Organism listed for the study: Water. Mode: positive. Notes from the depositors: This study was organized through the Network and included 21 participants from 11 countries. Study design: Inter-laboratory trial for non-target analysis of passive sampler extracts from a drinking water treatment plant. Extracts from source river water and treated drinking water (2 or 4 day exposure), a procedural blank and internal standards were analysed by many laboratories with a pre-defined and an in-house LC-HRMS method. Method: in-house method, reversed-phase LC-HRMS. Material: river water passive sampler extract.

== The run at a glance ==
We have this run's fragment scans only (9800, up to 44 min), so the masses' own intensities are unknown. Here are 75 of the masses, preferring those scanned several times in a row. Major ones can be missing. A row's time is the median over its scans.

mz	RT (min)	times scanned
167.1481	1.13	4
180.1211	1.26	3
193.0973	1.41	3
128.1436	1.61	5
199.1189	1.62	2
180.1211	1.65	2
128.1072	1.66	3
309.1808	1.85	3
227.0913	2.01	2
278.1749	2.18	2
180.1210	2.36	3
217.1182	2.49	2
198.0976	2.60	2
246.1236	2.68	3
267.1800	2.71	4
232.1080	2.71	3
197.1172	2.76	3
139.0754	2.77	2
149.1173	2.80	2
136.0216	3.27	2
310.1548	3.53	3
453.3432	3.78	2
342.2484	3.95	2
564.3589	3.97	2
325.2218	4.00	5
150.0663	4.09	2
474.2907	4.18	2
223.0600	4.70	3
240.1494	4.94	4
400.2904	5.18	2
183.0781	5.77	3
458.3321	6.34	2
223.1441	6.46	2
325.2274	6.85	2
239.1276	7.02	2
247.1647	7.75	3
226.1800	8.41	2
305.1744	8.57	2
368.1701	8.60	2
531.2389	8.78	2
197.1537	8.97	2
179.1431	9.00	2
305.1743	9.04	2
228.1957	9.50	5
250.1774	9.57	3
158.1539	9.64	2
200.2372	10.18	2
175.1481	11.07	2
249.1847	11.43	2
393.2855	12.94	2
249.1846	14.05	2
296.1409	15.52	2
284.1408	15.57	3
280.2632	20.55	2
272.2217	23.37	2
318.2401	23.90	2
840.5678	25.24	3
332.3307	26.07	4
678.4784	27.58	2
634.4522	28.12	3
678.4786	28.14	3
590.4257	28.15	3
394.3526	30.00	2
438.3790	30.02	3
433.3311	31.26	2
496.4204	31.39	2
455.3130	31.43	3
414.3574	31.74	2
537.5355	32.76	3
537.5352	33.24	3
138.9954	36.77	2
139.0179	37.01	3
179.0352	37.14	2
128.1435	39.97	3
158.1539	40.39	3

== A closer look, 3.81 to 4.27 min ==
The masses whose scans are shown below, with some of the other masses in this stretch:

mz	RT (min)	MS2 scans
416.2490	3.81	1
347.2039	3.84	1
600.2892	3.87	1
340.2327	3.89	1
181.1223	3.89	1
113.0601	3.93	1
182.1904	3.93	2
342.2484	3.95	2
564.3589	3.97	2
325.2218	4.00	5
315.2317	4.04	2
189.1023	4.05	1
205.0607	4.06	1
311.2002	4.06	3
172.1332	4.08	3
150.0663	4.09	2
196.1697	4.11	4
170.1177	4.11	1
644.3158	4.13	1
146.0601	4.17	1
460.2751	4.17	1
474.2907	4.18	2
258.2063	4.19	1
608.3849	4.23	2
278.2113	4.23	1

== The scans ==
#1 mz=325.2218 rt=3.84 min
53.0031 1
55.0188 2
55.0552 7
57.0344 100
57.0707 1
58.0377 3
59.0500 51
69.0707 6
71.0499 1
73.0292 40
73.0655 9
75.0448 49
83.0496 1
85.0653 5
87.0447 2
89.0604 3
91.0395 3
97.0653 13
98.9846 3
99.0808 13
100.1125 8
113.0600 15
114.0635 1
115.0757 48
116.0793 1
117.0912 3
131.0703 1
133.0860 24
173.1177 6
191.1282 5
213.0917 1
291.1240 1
C15H33O7+; most likely C15H32O7 as [M+H]+. No structure assigned. Confidence 0.93.
Chance of each structure for C15H32O7 [M+H]+: CC(O)COCC(COCC(C)OCC(C)O)OCC(C)O (12%) | CC(O)COC(C)COCC(O)COC(C)COC(C)CO (5%) | not listed (83%)
Fragment ions: m/z 55.0552 C4H7+ | m/z 57.0344 C3H5O+ | m/z 59.0500 C3H7O+ | m/z 69.0707 C5H9+ | m/z 73.0292 C3H5O2+ | m/z 73.0655 C4H9O+ | m/z 75.0448 C3H7O2+ | m/z 85.0653 C5H9O+ | m/z 97.0653 C6H9O+ | m/z 99.0808 C6H11O+ | m/z 113.0600 C6H9O2+ | m/z 115.0757 C6H11O2+ | m/z 133.0860 C6H13O3+ | m/z 173.1177 C9H17O3+ | m/z 191.1282 C9H19O4+

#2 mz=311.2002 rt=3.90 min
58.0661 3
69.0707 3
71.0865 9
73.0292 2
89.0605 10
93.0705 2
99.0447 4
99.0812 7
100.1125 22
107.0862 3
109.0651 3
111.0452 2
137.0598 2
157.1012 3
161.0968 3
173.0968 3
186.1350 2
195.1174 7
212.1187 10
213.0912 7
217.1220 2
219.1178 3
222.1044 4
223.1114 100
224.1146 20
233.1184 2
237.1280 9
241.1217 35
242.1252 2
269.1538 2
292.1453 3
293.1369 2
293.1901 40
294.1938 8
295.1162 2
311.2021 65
[M+H]+ of C21H26O2: Cannabinol, CCCCCc1cc(O)c2c(c1)OC(C)(C)c1ccc(C)cc1-2, or an isomer much like it. Confidence 0.96. Class: Benzopyrans.
Chance of each structure for C21H26O2 [M+H]+: Cannabinol, CCCCCc1cc(O)c2c(c1)OC(C)(C)c1ccc(C)cc1-2 (36%) | Cannabinodiol, C=C(C)c1ccc(C)cc1-c1c(O)cc(CCCCC)cc1O (5%) | 6,6,10-trimethyl-3-pentylbenzo[c]chromen-1-ol, CCCCCc1cc(O)c2c(c1)OC(C)(C)c1cccc(C)c1-2 (4%) | not listed (55%)
Fragment ions: m/z 71.0865 C5H11+ | m/z 99.0812 C6H11O+ | m/z 195.1174 C15H15+ | m/z 212.1187 C15H16O+• | m/z 213.0912 C14H13O2+ loss of C7H14 | m/z 223.1114 C16H15O+ loss of C5H12O | m/z 237.1280 C17H17O+ loss of C4H10O | m/z 241.1217 C16H17O2+ loss of C5H10 | m/z 293.1901 C21H25O+ loss of H2O | m/z 311.2021 precursor

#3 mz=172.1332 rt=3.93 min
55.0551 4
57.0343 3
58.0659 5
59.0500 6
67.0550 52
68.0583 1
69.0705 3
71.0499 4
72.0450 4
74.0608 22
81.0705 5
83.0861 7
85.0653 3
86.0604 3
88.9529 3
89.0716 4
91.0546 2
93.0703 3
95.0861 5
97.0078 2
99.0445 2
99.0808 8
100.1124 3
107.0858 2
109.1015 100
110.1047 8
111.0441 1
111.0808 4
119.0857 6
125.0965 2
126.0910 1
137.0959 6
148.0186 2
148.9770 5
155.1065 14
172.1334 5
The ion is C9H18NO2+. Confidence 1.00.
Fragment ions: m/z 55.0551 C4H7+ | m/z 59.0500 C3H7O+ | m/z 67.0550 C5H7+ | m/z 71.0499 C4H7O+ | m/z 81.0705 C6H9+ loss of C3H9NO2 | m/z 83.0861 C6H11+ loss of C3H7NO2 | m/z 95.0861 C7H11+ loss of C2H7NO2 | m/z 99.0808 C6H11O+ loss of C3H7NO | m/z 109.1015 C8H13+ loss of CH5NO2 | m/z 119.0857 C9H11+ loss of 2 H2O + NH3 | m/z 137.0959 C9H13O+ loss of H2O + NH3 | m/z 155.1065 C9H15O2+ loss of NH3 | m/z 172.1334 precursor

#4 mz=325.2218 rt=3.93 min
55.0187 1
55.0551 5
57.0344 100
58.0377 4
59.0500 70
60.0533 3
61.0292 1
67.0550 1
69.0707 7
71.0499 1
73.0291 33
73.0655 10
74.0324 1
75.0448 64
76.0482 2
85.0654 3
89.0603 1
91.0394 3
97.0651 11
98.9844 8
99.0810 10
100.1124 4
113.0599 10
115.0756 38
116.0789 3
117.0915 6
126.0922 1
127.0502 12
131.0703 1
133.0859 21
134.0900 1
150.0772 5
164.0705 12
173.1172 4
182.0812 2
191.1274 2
C15H33O7+; most likely C15H32O7 as [M+H]+. No structure assigned. Confidence 0.91.
Chance of each structure for C15H32O7 [M+H]+: CC(O)COCC(COCC(C)OCC(C)O)OCC(C)O (12%) | CC(O)COC(C)COCC(O)COC(C)COC(C)CO (5%) | not listed (83%)
Fragment ions: m/z 55.0551 C4H7+ | m/z 57.0344 C3H5O+ | m/z 59.0500 C3H7O+ | m/z 69.0707 C5H9+ | m/z 73.0291 C3H5O2+ | m/z 73.0655 C4H9O+ | m/z 75.0448 C3H7O2+ | m/z 97.0651 C6H9O+ | m/z 99.0810 C6H11O+ | m/z 113.0599 C6H9O2+ | m/z 115.0756 C6H11O2+ | m/z 117.0915 C6H13O2+ | m/z 133.0859 C6H13O3+ | m/z 173.1172 C9H17O3+

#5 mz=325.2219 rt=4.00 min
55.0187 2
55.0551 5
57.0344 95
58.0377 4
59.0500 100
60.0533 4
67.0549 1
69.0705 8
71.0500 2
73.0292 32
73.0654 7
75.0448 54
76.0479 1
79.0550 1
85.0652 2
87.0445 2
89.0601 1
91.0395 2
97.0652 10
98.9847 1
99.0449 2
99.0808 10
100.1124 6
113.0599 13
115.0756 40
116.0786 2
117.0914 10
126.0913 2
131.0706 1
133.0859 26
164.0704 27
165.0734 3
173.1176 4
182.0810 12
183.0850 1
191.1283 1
C15H33O7+; most likely C15H32O7 as [M+H]+. No structure assigned. Confidence 0.97.
Chance of each structure for C15H32O7 [M+H]+: CC(O)COCC(COCC(C)OCC(C)O)OCC(C)O (24%) | not listed (76%)
Fragment ions: m/z 55.0551 C4H7+ | m/z 57.0344 C3H5O+ | m/z 59.0500 C3H7O+ | m/z 69.0705 C5H9+ | m/z 73.0292 C3H5O2+ | m/z 73.0654 C4H9O+ | m/z 75.0448 C3H7O2+ | m/z 97.0652 C6H9O+ | m/z 99.0808 C6H11O+ | m/z 113.0599 C6H9O2+ | m/z 115.0756 C6H11O2+ | m/z 117.0914 C6H13O2+ | m/z 133.0859 C6H13O3+ | m/z 173.1176 C9H17O3+

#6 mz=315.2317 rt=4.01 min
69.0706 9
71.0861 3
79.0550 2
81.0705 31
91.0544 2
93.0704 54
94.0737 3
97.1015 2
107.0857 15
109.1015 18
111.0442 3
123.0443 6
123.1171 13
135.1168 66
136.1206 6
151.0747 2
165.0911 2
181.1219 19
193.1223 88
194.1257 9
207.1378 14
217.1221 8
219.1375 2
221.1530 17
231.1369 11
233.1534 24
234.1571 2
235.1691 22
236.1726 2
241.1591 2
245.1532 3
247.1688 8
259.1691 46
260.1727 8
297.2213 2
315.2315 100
C21H31O2+; most likely C21H30O2 as [M+H]+. No structure assigned. Confidence 0.95.
Chance of each structure for C21H30O2 [M+H]+: delta9-Tetrahydrocannabinol, CCCCCc1cc(O)c2c(c1)OC(C)(C)C1CCC(C)=CC21 (21%) | Cannabidiol, C=C(C)C1CCC(C)=CC1c1c(O)cc(CCCCC)cc1O (19%) | Isotetrahydrocannabinol, C=C(C)C1CCC2(C)CC1c1c(O)cc(CCCCC)cc1O2 (4%) | C=C(C)C1CCC=C(C)C1c1c(O)cc(CCCCC)cc1O (4%) | CC=CC1CCC(C)=CC1c1c(O)cc(CCCCC)cc1O (4%) | not listed (48%)
Fragment ions: m/z 69.0706 C5H9+ | m/z 81.0705 C6H9+ | m/z 93.0704 C7H9+ | m/z 107.0857 C8H11+ | m/z 109.1015 C8H13+ | m/z 123.0443 C7H7O2+ | m/z 123.1171 C9H15+ | m/z 135.1168 C10H15+ | m/z 181.1219 C11H17O2+ | m/z 193.1223 C12H17O2+ | m/z 207.1378 C13H19O2+ | m/z 217.1221 C14H17O2+ loss of C7H14 | m/z 221.1530 C14H21O2+ loss of C7H10 | m/z 233.1534 C15H21O2+ loss of C6H10 | m/z 235.1691 C15H23O2+ loss of C6H8 | m/z 247.1688 C16H23O2+ loss of C5H8 | m/z 259.1691 C17H23O2+ loss of C4H8 | m/z 315.2315 precursor

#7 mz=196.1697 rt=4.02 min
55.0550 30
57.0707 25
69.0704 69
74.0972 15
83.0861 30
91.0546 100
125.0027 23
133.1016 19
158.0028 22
The ion is C12H22NO+. Confidence 0.99.
Fragment ions: m/z 55.0550 C4H7+ | m/z 57.0707 C4H9+ | m/z 69.0704 C5H9+ | m/z 74.0972 C4H12N+ | m/z 83.0861 C6H11+ | m/z 91.0546 C7H7+ | m/z 133.1016 C10H13+

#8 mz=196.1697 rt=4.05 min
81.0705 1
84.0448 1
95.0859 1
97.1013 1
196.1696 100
The ion is C12H22NO+. Confidence 1.00.
Fragment ions: m/z 81.0705 C6H9+ | m/z 84.0448 C4H6NO+ | m/z 95.0859 C7H11+ | m/z 97.1013 C7H13+ loss of C5H9NO | m/z 196.1696 precursor

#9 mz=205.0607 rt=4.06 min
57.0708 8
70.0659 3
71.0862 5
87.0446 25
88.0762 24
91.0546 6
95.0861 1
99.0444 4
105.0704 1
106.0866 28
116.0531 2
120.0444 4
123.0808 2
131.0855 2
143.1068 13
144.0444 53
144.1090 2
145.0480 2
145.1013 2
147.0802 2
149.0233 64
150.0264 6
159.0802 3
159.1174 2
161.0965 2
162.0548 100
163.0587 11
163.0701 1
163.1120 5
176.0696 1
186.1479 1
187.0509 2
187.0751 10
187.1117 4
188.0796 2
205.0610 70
Best ion formula, uncertain: C10H9N2O3+. Confidence 0.63.
Fragment ions: m/z 91.0546 C7H7+ | m/z 120.0444 C7H6NO+ loss of C3H3NO2 | m/z 144.0444 C9H6NO+ loss of CH3NO2 | m/z 149.0233 C8H5O3+ loss of C2H4N2 | m/z 162.0548 C9H8NO2+ loss of HNCO | m/z 205.0610 precursor

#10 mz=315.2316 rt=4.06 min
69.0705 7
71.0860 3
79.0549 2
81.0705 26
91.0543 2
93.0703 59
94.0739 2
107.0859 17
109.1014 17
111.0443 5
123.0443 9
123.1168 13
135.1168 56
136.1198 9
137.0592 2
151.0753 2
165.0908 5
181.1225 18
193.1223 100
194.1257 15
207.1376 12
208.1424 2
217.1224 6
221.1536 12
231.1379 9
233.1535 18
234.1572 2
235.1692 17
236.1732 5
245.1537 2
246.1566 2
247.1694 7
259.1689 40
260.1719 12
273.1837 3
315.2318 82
C21H31O2+; most likely C21H30O2 as [M+H]+. No structure assigned. Confidence 0.95.
Chance of each structure for C21H30O2 [M+H]+: delta9-Tetrahydrocannabinol, CCCCCc1cc(O)c2c(c1)OC(C)(C)C1CCC(C)=CC21 (21%) | Cannabidiol, C=C(C)C1CCC(C)=CC1c1c(O)cc(CCCCC)cc1O (19%) | Isotetrahydrocannabinol, C=C(C)C1CCC2(C)CC1c1c(O)cc(CCCCC)cc1O2 (4%) | C=C(C)C1CCC=C(C)C1c1c(O)cc(CCCCC)cc1O (4%) | CC=CC1CCC(C)=CC1c1c(O)cc(CCCCC)cc1O (4%) | not listed (48%)
Fragment ions: m/z 69.0705 C5H9+ | m/z 81.0705 C6H9+ | m/z 93.0703 C7H9+ | m/z 107.0859 C8H11+ | m/z 109.1014 C8H13+ | m/z 111.0443 C6H7O2+ | m/z 123.0443 C7H7O2+ | m/z 123.1168 C9H15+ | m/z 135.1168 C10H15+ | m/z 165.0908 C10H13O2+ | m/z 181.1225 C11H17O2+ | m/z 193.1223 C12H17O2+ | m/z 207.1376 C13H19O2+ | m/z 217.1224 C14H17O2+ loss of C7H14 | m/z 221.1536 C14H21O2+ loss of C7H10 | m/z 231.1379 C15H19O2+ loss of C6H12 | m/z 233.1535 C15H21O2+ loss of C6H10 | m/z 235.1692 C15H23O2+ loss of C6H8 | m/z 247.1694 C16H23O2+ loss of C5H8 | m/z 259.1689 C17H23O2+ loss of C4H8 | m/z 315.2318 precursor

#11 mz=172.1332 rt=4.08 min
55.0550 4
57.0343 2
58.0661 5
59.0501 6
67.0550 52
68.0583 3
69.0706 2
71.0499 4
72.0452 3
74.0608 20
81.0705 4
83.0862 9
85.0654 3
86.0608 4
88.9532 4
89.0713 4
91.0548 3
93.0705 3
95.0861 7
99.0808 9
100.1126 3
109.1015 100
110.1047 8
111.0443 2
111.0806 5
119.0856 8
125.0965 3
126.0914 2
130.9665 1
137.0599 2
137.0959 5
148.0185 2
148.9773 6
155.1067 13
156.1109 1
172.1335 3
The ion is C9H18NO2+. Confidence 1.00.
Fragment ions: m/z 59.0501 C3H7O+ | m/z 67.0550 C5H7+ | m/z 71.0499 C4H7O+ | m/z 83.0862 C6H11+ loss of C3H7NO2 | m/z 95.0861 C7H11+ loss of C2H7NO2 | m/z 99.0808 C6H11O+ loss of C3H7NO | m/z 109.1015 C8H13+ loss of CH5NO2 | m/z 111.0806 C7H11O+ loss of C2H7NO | m/z 119.0856 C9H11+ loss of 2 H2O + NH3 | m/z 137.0959 C9H13O+ loss of H2O + NH3 | m/z 155.1067 C9H15O2+ loss of NH3 | m/z 172.1335 precursor

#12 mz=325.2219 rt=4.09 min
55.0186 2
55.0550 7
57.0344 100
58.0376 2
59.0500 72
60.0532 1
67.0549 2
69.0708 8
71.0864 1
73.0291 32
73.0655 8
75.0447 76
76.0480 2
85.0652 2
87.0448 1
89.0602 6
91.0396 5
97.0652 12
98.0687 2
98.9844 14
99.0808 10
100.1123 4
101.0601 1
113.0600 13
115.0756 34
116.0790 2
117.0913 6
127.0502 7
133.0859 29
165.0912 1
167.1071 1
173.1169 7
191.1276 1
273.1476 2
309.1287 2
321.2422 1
C15H33O7+; most likely C15H32O7 as [M+H]+. No structure assigned. Confidence 0.92.
Chance of each structure for C15H32O7 [M+H]+: CC(O)COCC(COCC(C)OCC(C)O)OCC(C)O (12%) | CC(O)COC(C)COCC(O)COC(C)COC(C)CO (5%) | not listed (83%)
Fragment ions: m/z 55.0550 C4H7+ | m/z 57.0344 C3H5O+ | m/z 59.0500 C3H7O+ | m/z 69.0708 C5H9+ | m/z 73.0291 C3H5O2+ | m/z 73.0655 C4H9O+ | m/z 75.0447 C3H7O2+ | m/z 89.0602 C4H9O2+ | m/z 91.0396 C3H7O3+ | m/z 97.0652 C6H9O+ | m/z 99.0808 C6H11O+ | m/z 113.0600 C6H9O2+ | m/z 115.0756 C6H11O2+ | m/z 117.0913 C6H13O2+ | m/z 133.0859 C6H13O3+ | m/z 173.1169 C9H17O3+

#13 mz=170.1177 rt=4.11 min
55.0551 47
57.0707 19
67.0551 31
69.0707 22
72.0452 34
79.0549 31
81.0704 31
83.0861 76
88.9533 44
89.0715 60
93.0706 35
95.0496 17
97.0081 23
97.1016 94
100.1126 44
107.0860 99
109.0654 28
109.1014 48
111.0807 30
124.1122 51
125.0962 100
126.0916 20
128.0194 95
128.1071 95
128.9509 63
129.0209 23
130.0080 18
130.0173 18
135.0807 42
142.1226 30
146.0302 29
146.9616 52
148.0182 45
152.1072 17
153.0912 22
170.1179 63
The ion is C9H16NO2+. Confidence 0.99.
Fragment ions: m/z 55.0551 C4H7+ | m/z 57.0707 C4H9+ | m/z 67.0551 C5H7+ | m/z 69.0707 C5H9+ | m/z 72.0452 C3H6NO+ loss of C6H10O | m/z 79.0549 C6H7+ loss of C3H9NO2 | m/z 81.0704 C6H9+ loss of C3H7NO2 | m/z 83.0861 C6H11+ loss of C3H5NO2 | m/z 93.0706 C7H9+ loss of C2H7NO2 | m/z 95.0496 C6H7O+ loss of C3H9NO | m/z 97.1016 C7H13+ loss of C2H3NO2 | m/z 100.1126 C6H14N+ loss of C3H2O2 | m/z 107.0860 C8H11+ loss of CH5NO2 | m/z 109.0654 C7H9O+ loss of C2H7NO | m/z 109.1014 C8H13+ loss of CH3NO2 | m/z 111.0807 C7H11O+ loss of C2H5NO | m/z 124.1122 C8H14N+ loss of CH2O2 | m/z 125.0962 C8H13O+ loss of CH3NO | m/z 126.0916 C7H12NO+ loss of C2H4O | m/z 128.1071 C7H14NO+ loss of C2H2O | m/z 135.0807 C9H11O+ loss of H2O + NH3 | m/z 142.1226 C8H16NO+ loss of CO | m/z 152.1072 C9H14NO+ loss of H2O | m/z 153.0912 C9H13O2+ loss of NH3 | m/z 170.1179 precursor

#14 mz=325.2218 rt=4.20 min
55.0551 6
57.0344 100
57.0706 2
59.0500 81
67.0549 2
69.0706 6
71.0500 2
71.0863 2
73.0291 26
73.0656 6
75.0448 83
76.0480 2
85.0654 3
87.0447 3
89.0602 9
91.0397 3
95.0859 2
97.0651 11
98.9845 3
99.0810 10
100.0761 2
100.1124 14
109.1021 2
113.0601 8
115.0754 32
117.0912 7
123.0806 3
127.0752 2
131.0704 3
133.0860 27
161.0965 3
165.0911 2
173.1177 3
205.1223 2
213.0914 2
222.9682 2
C15H33O7+; most likely C15H32O7 as [M+H]+. No structure assigned. Confidence 0.91.
Chance of each structure for C15H32O7 [M+H]+: CC(O)COCC(COCC(C)OCC(C)O)OCC(C)O (12%) | CC(O)COC(C)COCC(O)COC(C)COC(C)CO (5%) | not listed (83%)
Fragment ions: m/z 55.0551 C4H7+ | m/z 57.0344 C3H5O+ | m/z 59.0500 C3H7O+ | m/z 69.0706 C5H9+ | m/z 73.0291 C3H5O2+ | m/z 73.0656 C4H9O+ | m/z 75.0448 C3H7O2+ | m/z 89.0602 C4H9O2+ | m/z 97.0651 C6H9O+ | m/z 99.0810 C6H11O+ | m/z 113.0601 C6H9O2+ | m/z 115.0754 C6H11O2+ | m/z 117.0912 C6H13O2+ | m/z 133.0860 C6H13O3+

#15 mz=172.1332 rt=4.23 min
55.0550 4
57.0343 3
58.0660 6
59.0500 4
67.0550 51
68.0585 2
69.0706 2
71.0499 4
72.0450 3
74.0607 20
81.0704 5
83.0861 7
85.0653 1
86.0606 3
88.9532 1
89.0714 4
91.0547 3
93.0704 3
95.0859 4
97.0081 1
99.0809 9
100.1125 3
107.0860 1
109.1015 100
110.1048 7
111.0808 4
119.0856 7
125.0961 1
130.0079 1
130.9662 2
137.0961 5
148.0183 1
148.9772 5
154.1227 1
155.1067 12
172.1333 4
The ion is C9H18NO2+. Confidence 1.00.
Fragment ions: m/z 59.0500 C3H7O+ | m/z 67.0550 C5H7+ | m/z 71.0499 C4H7O+ | m/z 81.0704 C6H9+ loss of C3H9NO2 | m/z 83.0861 C6H11+ loss of C3H7NO2 | m/z 99.0809 C6H11O+ loss of C3H7NO | m/z 109.1015 C8H13+ loss of CH5NO2 | m/z 111.0808 C7H11O+ loss of C2H7NO | m/z 119.0856 C9H11+ loss of 2 H2O + NH3 | m/z 137.0961 C9H13O+ loss of H2O + NH3 | m/z 155.1067 C9H15O2+ loss of NH3 | m/z 172.1333 precursor

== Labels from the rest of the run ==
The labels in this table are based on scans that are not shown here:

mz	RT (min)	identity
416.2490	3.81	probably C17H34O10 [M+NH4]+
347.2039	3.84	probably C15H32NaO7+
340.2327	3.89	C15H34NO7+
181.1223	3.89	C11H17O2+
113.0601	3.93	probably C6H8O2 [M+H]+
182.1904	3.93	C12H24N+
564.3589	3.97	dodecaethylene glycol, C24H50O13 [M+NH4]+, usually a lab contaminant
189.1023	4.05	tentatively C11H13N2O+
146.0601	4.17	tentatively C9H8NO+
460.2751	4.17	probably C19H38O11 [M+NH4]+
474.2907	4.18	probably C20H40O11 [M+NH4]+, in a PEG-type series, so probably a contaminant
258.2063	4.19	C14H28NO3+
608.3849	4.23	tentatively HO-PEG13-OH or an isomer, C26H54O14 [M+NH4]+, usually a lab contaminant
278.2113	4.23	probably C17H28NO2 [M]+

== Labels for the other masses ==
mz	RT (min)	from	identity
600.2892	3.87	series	probably an ethoxylated polymer, in a series with steps of C2H4O
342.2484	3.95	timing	probably [M+NH4]+ of the molecule that gives 325.2218 (C15H32O7)
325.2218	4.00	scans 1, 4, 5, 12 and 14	probably C15H32O7 [M+H]+
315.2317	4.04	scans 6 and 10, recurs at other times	probably C21H30O2 [M+H]+ (perhaps background, or a peak's tail)
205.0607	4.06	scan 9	tentatively C10H9N2O3+
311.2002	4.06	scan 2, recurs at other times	Cannabinol or an isomer, C21H26O2 [M+H]+ (perhaps background, or a peak's tail)
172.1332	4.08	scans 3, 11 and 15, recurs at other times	C9H18NO2+ (perhaps background, or a peak's tail)
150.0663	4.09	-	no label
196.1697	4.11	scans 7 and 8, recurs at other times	C12H22NO+ (perhaps background, or a peak's tail)
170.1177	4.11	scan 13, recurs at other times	C9H16NO2+ (perhaps background, or a peak's tail)
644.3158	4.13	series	probably an ethoxylated polymer, in a series with steps of C2H4O

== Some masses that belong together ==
- At 4.00 min, 2 masses probably come from one molecule, C15H32O7: 325.2218 [M+H]+ and 342.2484 [M+NH4]+.